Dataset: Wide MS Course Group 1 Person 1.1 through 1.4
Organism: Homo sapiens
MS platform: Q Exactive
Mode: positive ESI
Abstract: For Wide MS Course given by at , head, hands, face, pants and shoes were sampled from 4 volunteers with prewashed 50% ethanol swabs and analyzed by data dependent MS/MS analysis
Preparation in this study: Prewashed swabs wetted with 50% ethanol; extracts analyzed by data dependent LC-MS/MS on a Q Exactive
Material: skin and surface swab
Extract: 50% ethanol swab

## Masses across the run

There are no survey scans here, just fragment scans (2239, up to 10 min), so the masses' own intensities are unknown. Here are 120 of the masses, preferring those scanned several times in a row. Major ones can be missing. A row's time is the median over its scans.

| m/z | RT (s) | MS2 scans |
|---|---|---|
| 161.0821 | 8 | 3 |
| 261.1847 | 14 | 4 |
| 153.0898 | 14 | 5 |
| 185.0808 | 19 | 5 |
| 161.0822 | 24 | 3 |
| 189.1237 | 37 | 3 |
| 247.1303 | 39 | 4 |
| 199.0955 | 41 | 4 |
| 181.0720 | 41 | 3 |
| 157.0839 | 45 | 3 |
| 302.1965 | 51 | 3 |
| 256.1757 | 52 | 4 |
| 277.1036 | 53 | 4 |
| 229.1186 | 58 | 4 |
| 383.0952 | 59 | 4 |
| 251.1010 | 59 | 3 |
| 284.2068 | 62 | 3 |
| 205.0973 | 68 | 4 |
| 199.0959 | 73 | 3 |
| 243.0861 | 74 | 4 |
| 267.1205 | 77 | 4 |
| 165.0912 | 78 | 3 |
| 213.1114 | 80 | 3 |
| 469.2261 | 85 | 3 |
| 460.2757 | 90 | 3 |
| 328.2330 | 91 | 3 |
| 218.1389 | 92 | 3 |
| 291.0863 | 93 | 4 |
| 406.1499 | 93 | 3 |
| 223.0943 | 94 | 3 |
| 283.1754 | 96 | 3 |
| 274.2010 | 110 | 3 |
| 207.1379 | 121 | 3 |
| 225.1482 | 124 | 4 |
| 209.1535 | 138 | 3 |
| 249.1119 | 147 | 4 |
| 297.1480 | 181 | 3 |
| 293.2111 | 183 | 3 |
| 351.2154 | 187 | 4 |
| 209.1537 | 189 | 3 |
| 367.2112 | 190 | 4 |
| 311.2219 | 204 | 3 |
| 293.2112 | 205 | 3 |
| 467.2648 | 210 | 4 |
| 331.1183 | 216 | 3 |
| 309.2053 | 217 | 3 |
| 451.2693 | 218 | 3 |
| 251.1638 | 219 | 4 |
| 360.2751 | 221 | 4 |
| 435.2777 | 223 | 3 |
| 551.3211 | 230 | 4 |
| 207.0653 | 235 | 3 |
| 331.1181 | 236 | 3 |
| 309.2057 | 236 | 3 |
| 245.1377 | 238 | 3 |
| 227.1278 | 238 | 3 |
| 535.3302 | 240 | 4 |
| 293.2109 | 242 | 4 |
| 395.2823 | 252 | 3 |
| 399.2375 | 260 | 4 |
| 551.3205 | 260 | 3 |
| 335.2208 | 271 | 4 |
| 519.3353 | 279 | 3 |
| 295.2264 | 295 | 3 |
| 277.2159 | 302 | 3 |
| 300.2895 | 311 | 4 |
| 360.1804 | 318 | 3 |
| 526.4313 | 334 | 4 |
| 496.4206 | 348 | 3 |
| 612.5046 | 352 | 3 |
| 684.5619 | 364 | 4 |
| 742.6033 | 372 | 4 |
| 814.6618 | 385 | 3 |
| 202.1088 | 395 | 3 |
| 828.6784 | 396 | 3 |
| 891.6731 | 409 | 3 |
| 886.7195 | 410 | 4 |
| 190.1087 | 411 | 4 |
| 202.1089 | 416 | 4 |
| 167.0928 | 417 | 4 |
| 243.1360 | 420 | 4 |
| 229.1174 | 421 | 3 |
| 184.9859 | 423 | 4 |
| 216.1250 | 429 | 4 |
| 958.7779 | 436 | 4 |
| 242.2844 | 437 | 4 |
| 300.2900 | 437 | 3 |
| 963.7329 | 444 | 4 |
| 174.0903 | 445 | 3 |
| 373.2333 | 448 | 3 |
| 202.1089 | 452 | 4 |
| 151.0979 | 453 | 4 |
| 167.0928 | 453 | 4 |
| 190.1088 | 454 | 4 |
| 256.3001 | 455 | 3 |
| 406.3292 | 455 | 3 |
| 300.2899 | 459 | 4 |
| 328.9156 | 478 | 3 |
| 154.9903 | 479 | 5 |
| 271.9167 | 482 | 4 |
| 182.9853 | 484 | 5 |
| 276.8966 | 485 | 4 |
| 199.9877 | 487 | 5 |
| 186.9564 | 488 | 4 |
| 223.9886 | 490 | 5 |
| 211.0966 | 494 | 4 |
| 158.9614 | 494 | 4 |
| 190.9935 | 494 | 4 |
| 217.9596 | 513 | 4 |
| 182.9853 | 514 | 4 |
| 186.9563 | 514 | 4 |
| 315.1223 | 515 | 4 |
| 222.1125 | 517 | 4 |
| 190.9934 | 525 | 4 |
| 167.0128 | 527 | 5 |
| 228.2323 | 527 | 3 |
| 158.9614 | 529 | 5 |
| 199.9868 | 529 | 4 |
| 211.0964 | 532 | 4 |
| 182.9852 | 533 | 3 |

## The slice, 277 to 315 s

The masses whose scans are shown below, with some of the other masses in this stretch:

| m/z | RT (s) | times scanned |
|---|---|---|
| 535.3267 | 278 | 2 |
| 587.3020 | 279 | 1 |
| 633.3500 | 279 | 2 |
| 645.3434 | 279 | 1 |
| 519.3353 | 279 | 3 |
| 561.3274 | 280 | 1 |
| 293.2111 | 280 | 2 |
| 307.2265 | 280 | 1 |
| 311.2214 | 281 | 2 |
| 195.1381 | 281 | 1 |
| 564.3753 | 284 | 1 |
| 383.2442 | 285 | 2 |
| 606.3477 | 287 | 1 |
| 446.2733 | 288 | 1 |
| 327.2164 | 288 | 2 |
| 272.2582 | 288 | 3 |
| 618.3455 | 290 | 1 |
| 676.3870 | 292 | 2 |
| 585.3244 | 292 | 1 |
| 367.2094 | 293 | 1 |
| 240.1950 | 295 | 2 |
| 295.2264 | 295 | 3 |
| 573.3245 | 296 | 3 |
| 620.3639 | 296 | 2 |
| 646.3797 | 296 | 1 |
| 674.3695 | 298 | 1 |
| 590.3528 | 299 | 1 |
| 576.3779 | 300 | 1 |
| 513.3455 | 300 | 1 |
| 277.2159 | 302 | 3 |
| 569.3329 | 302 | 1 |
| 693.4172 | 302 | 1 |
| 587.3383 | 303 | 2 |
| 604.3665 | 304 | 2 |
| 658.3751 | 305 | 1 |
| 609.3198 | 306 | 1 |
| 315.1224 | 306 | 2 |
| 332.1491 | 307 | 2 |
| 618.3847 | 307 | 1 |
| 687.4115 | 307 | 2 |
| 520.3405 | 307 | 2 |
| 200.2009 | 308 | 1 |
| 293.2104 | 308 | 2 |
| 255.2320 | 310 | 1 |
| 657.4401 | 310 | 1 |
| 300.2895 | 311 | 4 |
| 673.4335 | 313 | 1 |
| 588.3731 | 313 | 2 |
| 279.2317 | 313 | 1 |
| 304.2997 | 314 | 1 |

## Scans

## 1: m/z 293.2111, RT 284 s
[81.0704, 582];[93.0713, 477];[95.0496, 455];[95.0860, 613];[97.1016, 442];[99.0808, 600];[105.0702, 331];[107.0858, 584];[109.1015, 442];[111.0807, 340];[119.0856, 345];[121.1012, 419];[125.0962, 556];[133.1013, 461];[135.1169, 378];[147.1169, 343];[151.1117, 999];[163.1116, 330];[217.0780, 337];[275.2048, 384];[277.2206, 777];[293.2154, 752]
By mass alone: 147.1169 C11H15+, 135.1169 C10H15+, 133.1013 C10H13+, 125.0962 C8H13O+, 121.1012 C9H13+, 119.0856 C9H11+, 111.0807 C7H11O+, 109.1015 C8H13+, 107.0858 C8H11+, 105.0702 C8H9+, 99.0808 C6H11O+, 97.1016 C7H13+, 95.0860 C7H11+, 95.0496 C6H7O+, 81.0704 C6H9+.

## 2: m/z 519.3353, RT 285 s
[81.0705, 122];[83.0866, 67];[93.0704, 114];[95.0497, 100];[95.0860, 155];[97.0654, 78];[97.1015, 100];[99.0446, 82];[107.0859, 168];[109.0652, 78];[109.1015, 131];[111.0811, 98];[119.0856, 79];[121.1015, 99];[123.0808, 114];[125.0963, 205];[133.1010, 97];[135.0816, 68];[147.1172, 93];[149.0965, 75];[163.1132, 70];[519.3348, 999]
By mass alone: 149.0965 C10H13O+, 147.1172 C11H15+, 133.1010 C10H13+, 125.0963 C8H13O+, 123.0808 C8H11O+, 121.1015 C9H13+, 119.0856 C9H11+, 111.0811 C7H11O+, 109.1015 C8H13+, 109.0652 C7H9O+, 107.0859 C8H11+, 99.0446 C5H7O2+, 97.1015 C7H13+, 97.0654 C6H9O+, 95.0860 C7H11+, 95.0497 C6H7O+, 93.0704 C7H9+, 81.0705 C6H9+.

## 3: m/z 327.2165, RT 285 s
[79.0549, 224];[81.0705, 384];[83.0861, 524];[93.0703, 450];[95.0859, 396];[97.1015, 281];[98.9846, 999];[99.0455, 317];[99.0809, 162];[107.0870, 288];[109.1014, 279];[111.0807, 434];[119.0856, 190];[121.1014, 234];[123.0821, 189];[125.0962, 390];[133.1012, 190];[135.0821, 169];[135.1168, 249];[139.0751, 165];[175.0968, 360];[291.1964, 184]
The ion is C18H31O5+. Another ion of the same compound would help confirm this. (p = 0.98).
Peak formulas, by exact mass:
291.1964: C18H27O3+ loss of 2 H2O
175.0968: C8H15O4+ loss of C10H16O
139.0751: C8H11O2+ loss of C10H20O3
135.1168: C10H15+ loss of C8H16O5
133.1012: C10H13+ loss of C8H18O5
125.0962: C8H13O+
121.1014: C9H13+
119.0856: C9H11+
111.0807: C7H11O+
109.1014: C8H13+
99.0809: C6H11O+
97.1015: C7H13+
95.0859: C7H11+
93.0703: C7H9+
83.0861: C6H11+
81.0705: C6H9+
79.0549: C6H7+

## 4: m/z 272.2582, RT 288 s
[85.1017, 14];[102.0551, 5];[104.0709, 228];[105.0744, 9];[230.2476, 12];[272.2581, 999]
Tentatively 2-(Dodecyldimethylammonio)acetate, CCCCCCCCCCCC[N+](C)(C)CC(=O)[O-] or a related isomer (C16H33NO2, [M+H]+). (p = 0.57). Class: Carboxylic acids and derivatives.
Peak formulas, by exact mass:
272.2581: C16H34NO2+ precursor
230.2476: C14H32NO+ loss of C2H2O
104.0709: C4H10NO2+ loss of C12H24
85.1017: C6H13+ loss of C10H21NO2

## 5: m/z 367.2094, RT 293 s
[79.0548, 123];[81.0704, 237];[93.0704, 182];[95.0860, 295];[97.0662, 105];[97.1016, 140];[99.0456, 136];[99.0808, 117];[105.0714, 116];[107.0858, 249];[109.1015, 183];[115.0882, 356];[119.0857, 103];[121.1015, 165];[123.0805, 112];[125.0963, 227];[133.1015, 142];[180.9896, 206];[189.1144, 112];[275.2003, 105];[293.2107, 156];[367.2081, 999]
Likely formula C18H32O6 ([M+Na]+, ion C18H32NaO6+). Another ion of the same compound would help confirm this. (p = 0.92).
Peak formulas, by exact mass:
367.2081: C18H32NaO6+ precursor
293.2107: C18H29O3+
275.2003: C18H27O2+
133.1015: C10H13+
125.0963: C8H13O+
123.0805: C8H11O+
121.1015: C9H13+
119.0857: C9H11+
109.1015: C8H13+
107.0858: C8H11+
99.0808: C6H11O+
97.1016: C7H13+
95.0860: C7H11+
93.0704: C7H9+
81.0704: C6H9+
79.0548: C6H7+

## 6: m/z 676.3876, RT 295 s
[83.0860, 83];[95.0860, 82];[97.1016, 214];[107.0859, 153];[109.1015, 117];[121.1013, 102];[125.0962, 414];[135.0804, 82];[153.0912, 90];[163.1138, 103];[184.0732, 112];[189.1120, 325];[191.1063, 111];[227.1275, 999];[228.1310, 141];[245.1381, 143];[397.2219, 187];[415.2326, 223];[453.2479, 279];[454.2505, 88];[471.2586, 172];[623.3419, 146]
By mass alone: 125.0962 C8H13O+, 121.1013 C9H13+, 109.1015 C8H13+, 107.0859 C8H11+, 97.1016 C7H13+, 95.0860 C7H11+, 83.0860 C6H11+.

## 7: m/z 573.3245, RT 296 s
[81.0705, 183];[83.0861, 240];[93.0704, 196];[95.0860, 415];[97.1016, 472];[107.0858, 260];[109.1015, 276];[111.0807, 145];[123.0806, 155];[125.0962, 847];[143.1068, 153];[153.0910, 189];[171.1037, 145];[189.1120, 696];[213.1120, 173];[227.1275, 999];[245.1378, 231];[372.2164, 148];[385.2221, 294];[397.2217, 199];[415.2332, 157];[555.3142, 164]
Best ion formula, uncertain: C25H45N6O9+. This spectrum alone may not be enough to confirm it. (p = 0.51).
Peak formulas, by exact mass:
555.3142: C25H43N6O8+ loss of H2O
385.2221: C20H33O7+ loss of C5H12N6O2
372.2164: C22H30NO4+
245.1378: C12H21O5+
227.1275: C12H19O4+
213.1120: C11H17O4+
189.1120: C9H17O4+
171.1037: C12H13N+•
153.0910: C9H13O2+
143.1068: C8H15O2+
125.0962: C8H13O+
123.0806: C8H11O+
111.0807: C7H11O+
109.1015: C8H13+
107.0858: C8H11+
97.1016: C7H13+
95.0860: C7H11+
93.0704: C7H9+
83.0861: C6H11+
81.0705: C6H9+

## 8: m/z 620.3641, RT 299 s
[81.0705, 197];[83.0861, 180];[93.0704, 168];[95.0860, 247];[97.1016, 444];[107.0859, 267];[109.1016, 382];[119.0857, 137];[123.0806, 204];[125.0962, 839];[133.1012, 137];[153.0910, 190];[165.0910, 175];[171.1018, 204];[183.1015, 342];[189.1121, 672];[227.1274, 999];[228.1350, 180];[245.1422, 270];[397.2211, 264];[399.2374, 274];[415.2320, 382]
Best ion formula, uncertain: C30H54NO12+. (p = 0.88).
Peak formulas, by exact mass:
415.2320: C21H35O8+
399.2374: C21H35O7+
397.2211: C21H33O7+
245.1422: C15H19NO2+•
227.1274: C12H19O4+
189.1121: C9H17O4+
183.1015: C10H15O3+
171.1018: C9H15O3+
165.0910: C10H13O2+
153.0910: C9H13O2+
133.1012: C10H13+
125.0962: C8H13O+
123.0806: C8H11O+
119.0857: C9H11+
109.1016: C8H13+
107.0859: C8H11+
97.1016: C7H13+
95.0860: C7H11+
93.0704: C7H9+
83.0861: C6H11+
81.0705: C6H9+

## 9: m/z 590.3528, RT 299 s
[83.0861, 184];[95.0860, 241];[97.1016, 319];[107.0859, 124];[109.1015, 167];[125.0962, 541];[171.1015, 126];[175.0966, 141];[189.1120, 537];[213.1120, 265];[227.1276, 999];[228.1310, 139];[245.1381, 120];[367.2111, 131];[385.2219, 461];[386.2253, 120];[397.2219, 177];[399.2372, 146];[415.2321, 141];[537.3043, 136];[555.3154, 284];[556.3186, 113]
Best ion formula, uncertain: C29H52NO11+.
Peak formulas, by exact mass:
555.3154: C29H47O10+ loss of H2O + NH3
537.3043: C29H45O9+ loss of 2 H2O + NH3
415.2321: C21H35O8+ loss of C8H17NO3
399.2372: C21H35O7+ loss of C8H17NO4
397.2219: C21H33O7+ loss of C8H19NO4
385.2219: C20H33O7+
367.2111: C20H31O6+
245.1381: C12H21O5+
227.1276: C12H19O4+
213.1120: C11H17O4+
189.1120: C9H17O4+
175.0966: C8H15O4+
171.1015: C9H15O3+
125.0962: C8H13O+
109.1015: C8H13+
107.0859: C8H11+
97.1016: C7H13+
95.0860: C7H11+
83.0861: C6H11+

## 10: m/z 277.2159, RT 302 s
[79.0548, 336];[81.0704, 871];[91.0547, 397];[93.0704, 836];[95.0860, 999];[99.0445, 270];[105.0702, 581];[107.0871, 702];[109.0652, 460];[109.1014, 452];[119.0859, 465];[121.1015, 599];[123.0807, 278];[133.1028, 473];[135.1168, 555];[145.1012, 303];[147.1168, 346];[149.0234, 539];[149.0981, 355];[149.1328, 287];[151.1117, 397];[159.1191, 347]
Formula candidates: C18H29O2+ 0.84. Under C18H29O2+: fragment formulas: 151.1117 C10H15O+, 149.1328 C11H17+, 147.1168 C11H15+, 145.1012 C11H13+, 135.1168 C10H15+, 123.0807 C8H11O+, 121.1015 C9H13+, 119.0859 C9H11+, 109.1014 C8H13+, 109.0652 C7H9O+, 105.0702 C8H9+, 99.0445 C5H7O2+, 95.0860 C7H11+, 93.0704 C7H9+, 91.0547 C7H7+, 81.0704 C6H9+, 79.0548 C6H7+.

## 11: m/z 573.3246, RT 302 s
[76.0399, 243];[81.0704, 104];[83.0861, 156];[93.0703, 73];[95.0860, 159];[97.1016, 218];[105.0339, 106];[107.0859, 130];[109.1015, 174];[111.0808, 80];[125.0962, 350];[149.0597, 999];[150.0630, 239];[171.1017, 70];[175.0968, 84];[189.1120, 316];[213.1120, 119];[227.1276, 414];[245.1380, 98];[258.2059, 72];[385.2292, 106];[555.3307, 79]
Best ion formula, uncertain: C25H45N6O9+. This spectrum alone may not be enough to confirm it. (p = 0.62).
Peak formulas, by exact mass:
385.2292: C14H33N4O8+ loss of C11H12N2O
258.2059: C14H28NO3+
245.1380: C12H21O5+
227.1276: C12H19O4+
213.1120: C11H17O4+
189.1120: C9H17O4+
175.0968: C8H15O4+
171.1017: C9H15O3+
149.0597: C9H9O2+
125.0962: C8H13O+
111.0808: C7H11O+
109.1015: C8H13+
107.0859: C8H11+
105.0339: C7H5O+
97.1016: C7H13+
95.0860: C7H11+
93.0703: C7H9+
83.0861: C6H11+
81.0704: C6H9+
76.0399: C2H6NO2+

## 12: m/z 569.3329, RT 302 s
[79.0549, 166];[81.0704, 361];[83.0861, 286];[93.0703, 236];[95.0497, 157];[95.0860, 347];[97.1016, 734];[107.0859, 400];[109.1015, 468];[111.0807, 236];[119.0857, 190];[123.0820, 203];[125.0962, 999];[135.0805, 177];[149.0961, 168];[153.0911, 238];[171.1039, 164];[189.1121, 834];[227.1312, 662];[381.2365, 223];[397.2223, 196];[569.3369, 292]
Formula candidates: C31H45N4O6+ 0.10. By mass alone: 149.0961 C10H13O+, 135.0805 C9H11O+, 125.0962 C8H13O+, 119.0857 C9H11+, 111.0807 C7H11O+, 109.1015 C8H13+, 107.0859 C8H11+, 97.1016 C7H13+, 95.0860 C7H11+, 95.0497 C6H7O+, 93.0703 C7H9+, 83.0861 C6H11+, 81.0704 C6H9+, 79.0549 C6H7+.

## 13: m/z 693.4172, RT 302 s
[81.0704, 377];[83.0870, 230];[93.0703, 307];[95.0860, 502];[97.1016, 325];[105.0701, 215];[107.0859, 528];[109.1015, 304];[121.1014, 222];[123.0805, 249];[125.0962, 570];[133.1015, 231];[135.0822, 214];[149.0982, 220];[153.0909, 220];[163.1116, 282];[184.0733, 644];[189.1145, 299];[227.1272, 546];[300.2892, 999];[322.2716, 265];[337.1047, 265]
By mass alone: 133.1015 C10H13+, 125.0962 C8H13O+, 123.0805 C8H11O+, 121.1014 C9H13+, 109.1015 C8H13+, 107.0859 C8H11+, 105.0701 C8H9+, 97.1016 C7H13+, 95.0860 C7H11+, 93.0703 C7H9+, 81.0704 C6H9+.

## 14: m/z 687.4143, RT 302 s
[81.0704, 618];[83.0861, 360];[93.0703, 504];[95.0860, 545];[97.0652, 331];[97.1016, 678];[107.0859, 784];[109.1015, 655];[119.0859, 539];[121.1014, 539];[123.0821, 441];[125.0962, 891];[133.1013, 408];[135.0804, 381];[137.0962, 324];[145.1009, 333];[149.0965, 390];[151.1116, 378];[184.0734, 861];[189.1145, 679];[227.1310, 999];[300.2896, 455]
By mass alone: 149.0965 C10H13O+, 145.1009 C11H13+, 137.0962 C9H13O+, 133.1013 C10H13+, 125.0962 C8H13O+, 121.1014 C9H13+, 119.0859 C9H11+, 109.1015 C8H13+, 107.0859 C8H11+, 97.1016 C7H13+, 97.0652 C6H9O+, 95.0860 C7H11+, 93.0703 C7H9+, 83.0861 C6H11+, 81.0704 C6H9+.

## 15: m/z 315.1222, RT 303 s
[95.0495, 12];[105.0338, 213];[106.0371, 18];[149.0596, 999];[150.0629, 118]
[M+H]+ of C18H18O5; best candidate, uncertain: Diethylene glycol dibenzoate, O=C(OCCOCCOC(=O)c1ccccc1)c1ccccc1. (p = 0.52).
Peak formulas, by exact mass:
149.0596: C9H9O2+ loss of C9H10O3
105.0338: C7H5O+
Ranked candidates for C18H18O5 [M+H]+:
Diethylene glycol dibenzoate, O=C(OCCOCCOC(=O)c1ccccc1)c1ccccc1 (52%)
something else (48%)

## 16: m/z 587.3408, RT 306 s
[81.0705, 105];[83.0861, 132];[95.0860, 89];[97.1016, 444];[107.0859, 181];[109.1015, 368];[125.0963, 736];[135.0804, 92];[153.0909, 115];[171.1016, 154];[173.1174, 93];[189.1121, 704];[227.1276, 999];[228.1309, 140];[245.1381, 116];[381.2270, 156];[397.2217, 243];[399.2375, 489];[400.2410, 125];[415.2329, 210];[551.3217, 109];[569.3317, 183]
Best ion formula, uncertain: C30H51O11+.
Peak formulas, by exact mass:
569.3317: C30H49O10+ loss of H2O
551.3217: C30H47O9+ loss of 2 H2O
415.2329: C21H35O8+ loss of C9H16O3
399.2375: C21H35O7+ loss of C9H16O4
397.2217: C21H33O7+ loss of C9H18O4
381.2270: C21H33O6+
245.1381: C12H21O5+
227.1276: C12H19O4+
189.1121: C9H17O4+
173.1174: C9H17O3+
171.1016: C9H15O3+
153.0909: C9H13O2+
135.0804: C9H11O+
125.0963: C8H13O+
109.1015: C8H13+
107.0859: C8H11+
97.1016: C7H13+
95.0860: C7H11+
83.0861: C6H11+
81.0705: C6H9+

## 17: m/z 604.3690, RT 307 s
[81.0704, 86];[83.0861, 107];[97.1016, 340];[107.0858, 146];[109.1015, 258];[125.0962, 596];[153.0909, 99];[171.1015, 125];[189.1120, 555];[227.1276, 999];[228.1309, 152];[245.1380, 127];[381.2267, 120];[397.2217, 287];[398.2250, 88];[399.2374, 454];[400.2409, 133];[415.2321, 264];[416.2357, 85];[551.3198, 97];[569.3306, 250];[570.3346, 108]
Best ion formula, uncertain: C30H54NO11+.
Peak formulas, by exact mass:
569.3306: C30H49O10+ loss of H2O + NH3
551.3198: C30H47O9+ loss of 2 H2O + NH3
415.2321: C21H35O8+ loss of C9H19NO3
399.2374: C21H35O7+
397.2217: C21H33O7+
381.2267: C21H33O6+
245.1380: C12H21O5+
227.1276: C12H19O4+
189.1120: C9H17O4+
171.1015: C9H15O3+
153.0909: C9H13O2+
125.0962: C8H13O+
109.1015: C8H13+
107.0858: C8H11+
97.1016: C7H13+
83.0861: C6H11+
81.0704: C6H9+

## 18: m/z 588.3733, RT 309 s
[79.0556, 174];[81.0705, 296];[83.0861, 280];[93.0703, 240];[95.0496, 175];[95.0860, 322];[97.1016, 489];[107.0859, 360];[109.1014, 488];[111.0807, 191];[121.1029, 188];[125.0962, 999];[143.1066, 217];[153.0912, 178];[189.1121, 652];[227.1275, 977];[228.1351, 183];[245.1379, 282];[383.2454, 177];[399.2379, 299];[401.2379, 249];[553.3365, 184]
Likely formula C30H50O10 ([M+NH4]+, ion C30H54NO10+). This scan alone may not settle the call. (p = 0.73).
Peak formulas, by exact mass:
553.3365: C30H49O9+ loss of H2O + NH3
401.2379: C17H37O10+ loss of C13H17N
399.2379: C21H35O7+ loss of C9H19NO3
245.1379: C12H21O5+
227.1275: C12H19O4+
189.1121: C9H17O4+
153.0912: C9H13O2+
143.1066: C8H15O2+
125.0962: C8H13O+
111.0807: C7H11O+
109.1014: C8H13+
107.0859: C8H11+
97.1016: C7H13+
95.0860: C7H11+
95.0496: C6H7O+
93.0703: C7H9+
83.0861: C6H11+
81.0705: C6H9+

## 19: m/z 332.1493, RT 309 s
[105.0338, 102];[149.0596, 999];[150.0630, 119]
Comes out with scan 15, and the two masses fit one molecule, C18H18O5, as [M+H]+ there and [M+NH4]+ here. Best structure, with high confidence: Diethylene glycol dibenzoate, O=C(OCCOCCOC(=O)c1ccccc1)c1ccccc1 (C18H18O5, [M+NH4]+). (p = 0.97). Class: Benzene and substituted derivatives.
Peak formulas, by exact mass:
149.0596: C9H9O2+ loss of C9H13NO3
105.0338: C7H5O+ benzoyl
Ranked candidates for C18H18O5 [M+NH4]+:
Diethylene glycol dibenzoate, O=C(OCCOCCOC(=O)c1ccccc1)c1ccccc1 (97%)
something else (3%)

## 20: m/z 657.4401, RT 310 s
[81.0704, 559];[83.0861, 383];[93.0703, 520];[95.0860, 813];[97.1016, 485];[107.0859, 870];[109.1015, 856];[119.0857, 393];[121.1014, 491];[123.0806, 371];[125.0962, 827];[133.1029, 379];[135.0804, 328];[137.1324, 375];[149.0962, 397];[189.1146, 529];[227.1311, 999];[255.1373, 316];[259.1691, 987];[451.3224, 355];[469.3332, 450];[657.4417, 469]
By mass alone: 149.0962 C10H13O+, 137.1324 C10H17+, 125.0962 C8H13O+, 123.0806 C8H11O+, 121.1014 C9H13+, 119.0857 C9H11+, 109.1015 C8H13+, 107.0859 C8H11+, 97.1016 C7H13+, 95.0860 C7H11+, 93.0703 C7H9+, 83.0861 C6H11+, 81.0704 C6H9+.

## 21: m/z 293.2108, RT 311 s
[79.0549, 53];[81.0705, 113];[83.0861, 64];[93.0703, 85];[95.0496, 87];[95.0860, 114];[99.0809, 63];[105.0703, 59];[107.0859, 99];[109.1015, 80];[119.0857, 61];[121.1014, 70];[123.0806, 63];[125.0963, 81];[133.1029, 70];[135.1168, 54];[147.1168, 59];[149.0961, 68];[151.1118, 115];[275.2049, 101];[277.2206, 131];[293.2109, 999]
The ion is C18H29O3+. (p = 1.00). Class: Fatty Acyls.
Peak formulas, by exact mass:
293.2109: C18H29O3+ precursor
151.1118: C10H15O+ loss of C8H14O2
149.0961: C10H13O+ loss of C8H16O2
147.1168: C11H15+ loss of C7H14O3
135.1168: C10H15+ loss of C8H14O3
125.0963: C8H13O+ loss of C10H16O2
123.0806: C8H11O+ loss of C10H18O2
121.1014: C9H13+ loss of C9H16O3
119.0857: C9H11+ loss of C9H18O3
109.1015: C8H13+ loss of C10H16O3
107.0859: C8H11+ loss of C10H18O3
105.0703: C8H9+ loss of C10H20O3
99.0809: C6H11O+ loss of C12H18O2
95.0860: C7H11+ loss of C11H18O3
95.0496: C6H7O+ loss of C12H22O2
93.0703: C7H9+
83.0861: C6H11+
81.0705: C6H9+
79.0549: C6H7+

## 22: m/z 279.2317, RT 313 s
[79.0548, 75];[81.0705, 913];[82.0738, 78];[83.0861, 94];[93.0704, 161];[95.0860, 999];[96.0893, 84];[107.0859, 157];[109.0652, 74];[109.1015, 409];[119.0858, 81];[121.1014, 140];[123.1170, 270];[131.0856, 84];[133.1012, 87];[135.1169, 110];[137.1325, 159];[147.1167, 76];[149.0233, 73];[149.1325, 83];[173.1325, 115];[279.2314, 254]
Probably FA 18:3, C18H30O2, as [M+H]+. (p = 0.83).
Peak formulas, by exact mass:
279.2314: C18H31O2+ precursor
149.1325: C11H17+ loss of C7H14O2
147.1167: C11H15+ loss of C7H16O2
137.1325: C10H17+ loss of C8H14O2
135.1169: C10H15+ loss of C8H16O2
133.1012: C10H13+ loss of C8H18O2
131.0856: C10H11+
123.1170: C9H15+ loss of C9H16O2
121.1014: C9H13+ loss of C9H18O2
119.0858: C9H11+ loss of C9H20O2
109.1015: C8H13+ loss of C10H18O2
109.0652: C7H9O+ loss of C11H22O
107.0859: C8H11+ loss of C10H20O2
95.0860: C7H11+ loss of C11H20O2
93.0704: C7H9+ loss of C11H22O2
83.0861: C6H11+ loss of C12H20O2
81.0705: C6H9+ loss of C12H22O2
79.0548: C6H7+

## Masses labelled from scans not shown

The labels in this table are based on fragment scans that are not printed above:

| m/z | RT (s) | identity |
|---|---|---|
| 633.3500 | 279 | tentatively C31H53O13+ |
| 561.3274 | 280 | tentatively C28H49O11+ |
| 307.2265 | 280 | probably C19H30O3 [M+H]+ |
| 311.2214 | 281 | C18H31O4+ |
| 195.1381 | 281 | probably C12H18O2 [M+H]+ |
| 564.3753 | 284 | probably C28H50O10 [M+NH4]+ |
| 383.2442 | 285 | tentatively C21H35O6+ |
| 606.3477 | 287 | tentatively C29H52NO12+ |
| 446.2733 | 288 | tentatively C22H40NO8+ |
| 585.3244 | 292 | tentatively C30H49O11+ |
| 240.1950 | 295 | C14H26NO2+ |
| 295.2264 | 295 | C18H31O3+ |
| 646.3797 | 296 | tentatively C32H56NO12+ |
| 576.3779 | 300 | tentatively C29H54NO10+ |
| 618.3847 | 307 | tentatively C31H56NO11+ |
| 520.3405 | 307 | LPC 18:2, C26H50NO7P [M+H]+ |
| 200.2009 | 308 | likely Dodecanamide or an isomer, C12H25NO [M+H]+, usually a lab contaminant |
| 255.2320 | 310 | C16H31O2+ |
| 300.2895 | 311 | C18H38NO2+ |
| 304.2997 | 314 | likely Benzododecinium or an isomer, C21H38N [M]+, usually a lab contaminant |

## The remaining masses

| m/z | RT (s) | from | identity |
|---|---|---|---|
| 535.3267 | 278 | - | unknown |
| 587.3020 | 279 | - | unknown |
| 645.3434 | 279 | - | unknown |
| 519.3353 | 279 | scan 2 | unknown |
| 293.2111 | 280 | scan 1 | unknown |
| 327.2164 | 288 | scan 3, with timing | probably [M+H-H2O]+ of the molecule that gives 367.2094 (C18H32O6) |
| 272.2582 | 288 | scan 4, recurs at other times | tentatively 2-(Dodecyldimethylammonio)acetate or an isomer, C16H33NO2 [M+H]+, usually a lab contaminant (perhaps background, or a peak's tail) |
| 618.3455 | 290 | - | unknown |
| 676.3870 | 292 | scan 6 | unknown |
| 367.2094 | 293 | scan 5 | probably C18H32O6 [M+Na]+ |
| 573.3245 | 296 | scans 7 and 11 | tentatively C25H45N6O9+ |
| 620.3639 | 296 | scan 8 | tentatively C30H54NO12+ |
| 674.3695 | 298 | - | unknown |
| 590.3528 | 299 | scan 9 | tentatively C29H52NO11+ |
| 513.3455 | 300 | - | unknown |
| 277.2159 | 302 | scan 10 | unknown |
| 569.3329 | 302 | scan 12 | unknown |
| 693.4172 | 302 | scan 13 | unknown |
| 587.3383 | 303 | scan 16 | tentatively C30H51O11+ |
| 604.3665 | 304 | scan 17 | tentatively C30H54NO11+ |
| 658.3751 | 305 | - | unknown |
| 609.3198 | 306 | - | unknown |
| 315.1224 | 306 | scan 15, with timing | probably [M+H]+ of the molecule that gives 332.1491 (Diethylene glycol dibenzoate), usually a lab contaminant |
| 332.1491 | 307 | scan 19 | Diethylene glycol dibenzoate, C18H18O5 [M+NH4]+, usually a lab contaminant |
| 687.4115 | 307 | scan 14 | unknown |
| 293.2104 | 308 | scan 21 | C18H29O3+ |
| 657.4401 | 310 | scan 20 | unknown |
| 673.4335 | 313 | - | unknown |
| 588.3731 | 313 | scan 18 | probably C30H50O10 [M+NH4]+ |
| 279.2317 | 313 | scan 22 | likely FA 18:3, C18H30O2 [M+H]+ |

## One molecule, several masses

- At 293 s, 2 masses probably come from one molecule, C18H32O6: 367.2094 [M+Na]+ and 327.2164 [M+H-H2O]+.
- At 307 s, 2 masses probably come from one molecule, Diethylene glycol dibenzoate (C18H18O5), usually a lab contaminant: 332.1491 [M+NH4]+ and 315.1224 [M+H]+.